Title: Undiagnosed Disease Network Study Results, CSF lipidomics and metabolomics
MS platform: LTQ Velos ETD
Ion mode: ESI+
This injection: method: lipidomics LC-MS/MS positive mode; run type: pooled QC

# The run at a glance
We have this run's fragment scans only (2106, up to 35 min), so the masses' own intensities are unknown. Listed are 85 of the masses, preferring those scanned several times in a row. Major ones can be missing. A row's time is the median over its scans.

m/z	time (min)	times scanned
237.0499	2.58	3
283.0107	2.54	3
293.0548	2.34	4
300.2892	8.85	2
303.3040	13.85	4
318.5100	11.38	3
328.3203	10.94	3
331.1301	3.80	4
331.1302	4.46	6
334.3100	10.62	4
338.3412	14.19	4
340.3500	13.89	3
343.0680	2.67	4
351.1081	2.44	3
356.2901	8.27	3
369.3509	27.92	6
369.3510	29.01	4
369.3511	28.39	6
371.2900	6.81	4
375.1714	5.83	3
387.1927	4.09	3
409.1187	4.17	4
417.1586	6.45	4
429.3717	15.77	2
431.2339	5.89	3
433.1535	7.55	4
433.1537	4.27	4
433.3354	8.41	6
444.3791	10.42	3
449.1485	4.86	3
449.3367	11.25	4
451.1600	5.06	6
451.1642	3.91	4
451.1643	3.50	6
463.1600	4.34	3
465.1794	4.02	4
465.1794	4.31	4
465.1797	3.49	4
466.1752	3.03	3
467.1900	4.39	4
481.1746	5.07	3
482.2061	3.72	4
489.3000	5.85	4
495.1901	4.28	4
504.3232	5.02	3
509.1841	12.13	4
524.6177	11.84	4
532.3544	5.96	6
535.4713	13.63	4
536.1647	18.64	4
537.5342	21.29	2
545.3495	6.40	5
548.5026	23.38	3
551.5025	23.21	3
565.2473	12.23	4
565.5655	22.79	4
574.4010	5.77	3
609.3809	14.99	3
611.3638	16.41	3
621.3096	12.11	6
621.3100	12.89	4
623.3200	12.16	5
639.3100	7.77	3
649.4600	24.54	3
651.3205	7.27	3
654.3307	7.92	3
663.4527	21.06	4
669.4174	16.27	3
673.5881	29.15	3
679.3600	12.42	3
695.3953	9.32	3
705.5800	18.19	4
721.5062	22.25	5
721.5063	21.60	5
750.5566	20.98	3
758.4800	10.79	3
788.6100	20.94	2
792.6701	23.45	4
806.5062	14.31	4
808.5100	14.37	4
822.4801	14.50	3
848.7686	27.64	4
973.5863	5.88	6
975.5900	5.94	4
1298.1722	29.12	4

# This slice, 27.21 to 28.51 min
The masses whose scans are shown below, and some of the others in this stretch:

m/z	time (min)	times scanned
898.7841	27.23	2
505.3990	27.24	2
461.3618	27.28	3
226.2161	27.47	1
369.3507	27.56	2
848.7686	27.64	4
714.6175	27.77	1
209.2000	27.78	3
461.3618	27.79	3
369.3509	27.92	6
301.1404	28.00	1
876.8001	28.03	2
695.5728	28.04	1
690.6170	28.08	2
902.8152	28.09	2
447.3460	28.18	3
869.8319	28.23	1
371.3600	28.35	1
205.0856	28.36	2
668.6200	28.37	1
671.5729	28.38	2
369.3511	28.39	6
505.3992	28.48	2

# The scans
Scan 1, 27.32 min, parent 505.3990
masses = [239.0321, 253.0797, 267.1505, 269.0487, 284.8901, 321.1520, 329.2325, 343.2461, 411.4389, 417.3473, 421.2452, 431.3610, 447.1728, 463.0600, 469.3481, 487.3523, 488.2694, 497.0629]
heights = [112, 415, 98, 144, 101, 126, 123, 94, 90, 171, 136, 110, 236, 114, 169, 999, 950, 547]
Best ion formula, uncertain: C30H53N2O4+. This scan alone may not settle the call.

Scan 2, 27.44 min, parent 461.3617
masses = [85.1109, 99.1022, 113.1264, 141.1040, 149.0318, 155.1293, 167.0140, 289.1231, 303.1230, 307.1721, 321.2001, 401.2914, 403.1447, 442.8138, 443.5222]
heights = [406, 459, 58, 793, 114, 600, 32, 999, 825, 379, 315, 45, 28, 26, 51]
Ion formula C29H49O4+; adduct and structure open. This scan alone may not settle the call. Some main peaks are unassigned, so the spectrum may be mixed.

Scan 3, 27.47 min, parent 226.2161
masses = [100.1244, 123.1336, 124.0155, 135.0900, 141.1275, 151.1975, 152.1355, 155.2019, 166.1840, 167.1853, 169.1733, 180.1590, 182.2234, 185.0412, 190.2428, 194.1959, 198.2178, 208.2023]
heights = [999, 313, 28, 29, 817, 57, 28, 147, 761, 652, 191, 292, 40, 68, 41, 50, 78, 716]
Best ion formula, uncertain: C14H28NO+.

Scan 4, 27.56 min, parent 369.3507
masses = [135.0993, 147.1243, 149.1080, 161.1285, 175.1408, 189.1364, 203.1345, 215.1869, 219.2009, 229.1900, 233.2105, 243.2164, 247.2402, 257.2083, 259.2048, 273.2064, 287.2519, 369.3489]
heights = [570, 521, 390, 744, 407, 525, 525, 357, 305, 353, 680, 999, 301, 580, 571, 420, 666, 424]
Best ion formula, uncertain: C27H45+. This scan alone may not settle the call. Some main peaks are unassigned, so the spectrum may be mixed.

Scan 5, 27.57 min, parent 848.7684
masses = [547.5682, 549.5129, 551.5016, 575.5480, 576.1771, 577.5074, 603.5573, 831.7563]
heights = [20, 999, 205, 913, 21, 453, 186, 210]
Best ion formula, uncertain: C53H102NO6+.
Peak formulas, by exact mass: 551.5016 C35H67O4+ | 577.5074 C36H67NO4+• | 603.5573 C36H75O6+

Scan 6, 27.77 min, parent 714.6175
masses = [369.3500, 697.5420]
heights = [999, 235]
[M+NH4]+ of CE 22:6, C49H76O2 (rule-based lipid annotation). Double-bond position and branching are not determined.
Peak formulas, by exact mass: 369.3500 C27H45+

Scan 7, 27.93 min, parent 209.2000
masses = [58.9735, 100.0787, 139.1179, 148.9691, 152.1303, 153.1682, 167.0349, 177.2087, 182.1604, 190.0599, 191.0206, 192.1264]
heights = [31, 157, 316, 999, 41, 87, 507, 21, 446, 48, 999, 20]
Best ion formula, uncertain: C13H25N2+. This scan alone may not settle the call. Some main peaks are unassigned, so the spectrum may be mixed.

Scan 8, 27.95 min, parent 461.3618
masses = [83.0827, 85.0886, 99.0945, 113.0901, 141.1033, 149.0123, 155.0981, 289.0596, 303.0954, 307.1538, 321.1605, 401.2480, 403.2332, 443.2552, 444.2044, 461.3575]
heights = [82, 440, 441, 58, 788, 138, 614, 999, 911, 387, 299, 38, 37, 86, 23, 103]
Best ion formula, uncertain: C29H49O4+. Another ion of the same compound would help confirm this. Some main peaks are unassigned, so the spectrum may be mixed.

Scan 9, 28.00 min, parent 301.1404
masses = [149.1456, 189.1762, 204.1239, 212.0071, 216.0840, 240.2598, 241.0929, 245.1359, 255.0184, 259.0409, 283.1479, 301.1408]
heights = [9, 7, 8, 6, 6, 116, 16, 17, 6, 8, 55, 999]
Ion formula C16H22NaO4+; adduct and structure open. Another ion of the same compound would help confirm this.

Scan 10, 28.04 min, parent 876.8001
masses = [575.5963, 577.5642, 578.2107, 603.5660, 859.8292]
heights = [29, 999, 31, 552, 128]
Ion formula C55H106NO6+; adduct and structure open. This scan alone may not settle the call.

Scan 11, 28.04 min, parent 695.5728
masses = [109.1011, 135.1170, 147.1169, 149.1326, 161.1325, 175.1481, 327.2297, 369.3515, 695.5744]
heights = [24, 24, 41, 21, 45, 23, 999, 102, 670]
Probably CE 20:4, C47H76O2, as [M+Na]+.
Peak formulas, by exact mass: 147.1169 C11H15+ | 161.1325 C12H17+ | 327.2297 C20H32NaO2+ | 369.3515 C27H45+ | 695.5744 precursor

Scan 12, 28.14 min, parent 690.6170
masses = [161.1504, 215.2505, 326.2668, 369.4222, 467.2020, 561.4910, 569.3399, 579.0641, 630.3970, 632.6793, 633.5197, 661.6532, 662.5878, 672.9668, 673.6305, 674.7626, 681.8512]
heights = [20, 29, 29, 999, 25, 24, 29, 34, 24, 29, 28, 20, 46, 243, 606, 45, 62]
Appears at about the same time as scan 11, and the two masses fit one molecule, C47H76O2, as [M+Na]+ there and [M+NH4]+ here. So this ion is probably C47H80NO2+.

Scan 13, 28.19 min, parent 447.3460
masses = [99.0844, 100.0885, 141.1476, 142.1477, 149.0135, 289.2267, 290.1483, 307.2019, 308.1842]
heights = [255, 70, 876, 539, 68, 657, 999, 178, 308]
Best ion formula, uncertain: C28H47O4+. This scan alone may not settle the call. Some main peaks are unassigned, so the spectrum may be mixed.

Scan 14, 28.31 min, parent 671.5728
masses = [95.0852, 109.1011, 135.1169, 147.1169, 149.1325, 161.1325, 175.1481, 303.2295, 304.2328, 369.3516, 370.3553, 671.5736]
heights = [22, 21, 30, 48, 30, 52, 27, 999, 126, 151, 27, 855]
A weak lead: CE 18:2, C45H76O2, [M+Na]+.
Peak formulas, by exact mass: 147.1169 C11H15+ | 161.1325 C12H17+ | 303.2295 C18H32NaO2+ | 369.3516 C27H45+ | 671.5736 precursor

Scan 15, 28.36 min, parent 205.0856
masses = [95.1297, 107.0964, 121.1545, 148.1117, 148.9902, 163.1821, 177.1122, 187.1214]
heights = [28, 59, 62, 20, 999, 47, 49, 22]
Ion formula C12H13O3+; adduct and structure open. This scan alone may not settle the call. Some main peaks are unassigned, so the spectrum may be mixed.

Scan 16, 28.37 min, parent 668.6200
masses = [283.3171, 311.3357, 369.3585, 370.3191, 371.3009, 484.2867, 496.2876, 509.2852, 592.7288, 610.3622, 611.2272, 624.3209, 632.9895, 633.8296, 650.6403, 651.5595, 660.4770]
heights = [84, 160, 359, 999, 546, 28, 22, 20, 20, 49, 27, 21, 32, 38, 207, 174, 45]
Best ion formula, uncertain: C41H82NO5+. This scan alone may not settle the call.

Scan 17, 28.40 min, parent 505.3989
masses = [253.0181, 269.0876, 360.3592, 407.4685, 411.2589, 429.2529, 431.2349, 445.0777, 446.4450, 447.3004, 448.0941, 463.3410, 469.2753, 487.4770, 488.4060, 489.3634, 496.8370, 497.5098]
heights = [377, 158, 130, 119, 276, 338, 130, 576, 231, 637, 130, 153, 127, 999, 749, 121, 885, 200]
Best ion formula, uncertain: C30H53N2O4+. This scan alone may not settle the call. Some main peaks are unassigned, so the spectrum may be mixed.

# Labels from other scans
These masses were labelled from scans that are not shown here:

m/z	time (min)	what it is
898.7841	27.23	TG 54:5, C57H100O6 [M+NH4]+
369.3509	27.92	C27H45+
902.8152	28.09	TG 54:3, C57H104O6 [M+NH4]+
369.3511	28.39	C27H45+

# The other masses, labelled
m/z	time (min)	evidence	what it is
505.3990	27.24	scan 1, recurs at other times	tentatively C30H53N2O4+ (perhaps background, or a peak's tail)
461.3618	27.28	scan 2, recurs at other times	probably C29H49O4+ (the spectrum may be mixed) (perhaps background, or a peak's tail)
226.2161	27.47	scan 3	tentatively C14H28NO+
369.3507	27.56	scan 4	tentatively C27H45+ (the spectrum may be mixed)
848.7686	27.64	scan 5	tentatively C53H102NO6+
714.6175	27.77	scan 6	CE 22:6, C49H76O2 [M+NH4]+
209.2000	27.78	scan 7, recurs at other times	tentatively C13H25N2+ (the spectrum may be mixed) (perhaps background, or a peak's tail)
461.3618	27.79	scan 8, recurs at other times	tentatively C29H49O4+ (the spectrum may be mixed) (perhaps background, or a peak's tail)
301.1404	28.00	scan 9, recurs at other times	probably C16H22NaO4+ (perhaps background, or a peak's tail)
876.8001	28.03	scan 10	probably C55H106NO6+
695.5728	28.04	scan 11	likely CE 20:4, C47H76O2 [M+Na]+
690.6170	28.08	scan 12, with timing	probably [M+NH4]+ of the molecule that gives 695.5728 (likely CE 20:4)
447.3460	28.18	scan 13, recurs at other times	tentatively C28H47O4+ (the spectrum may be mixed) (perhaps background, or a peak's tail)
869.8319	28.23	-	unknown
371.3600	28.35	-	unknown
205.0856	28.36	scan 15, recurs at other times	probably C12H13O3+ (the spectrum may be mixed) (perhaps background, or a peak's tail)
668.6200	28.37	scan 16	tentatively C41H82NO5+
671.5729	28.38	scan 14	tentatively CE 18:2, C45H76O2 [M+Na]+
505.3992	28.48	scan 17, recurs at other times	tentatively C30H53N2O4+ (the spectrum may be mixed) (perhaps background, or a peak's tail)

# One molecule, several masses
- At 28.04 min, 2 masses probably come from one molecule, likely CE 20:4 (C47H76O2): 695.5728 [M+Na]+ and 690.6170 [M+NH4]+.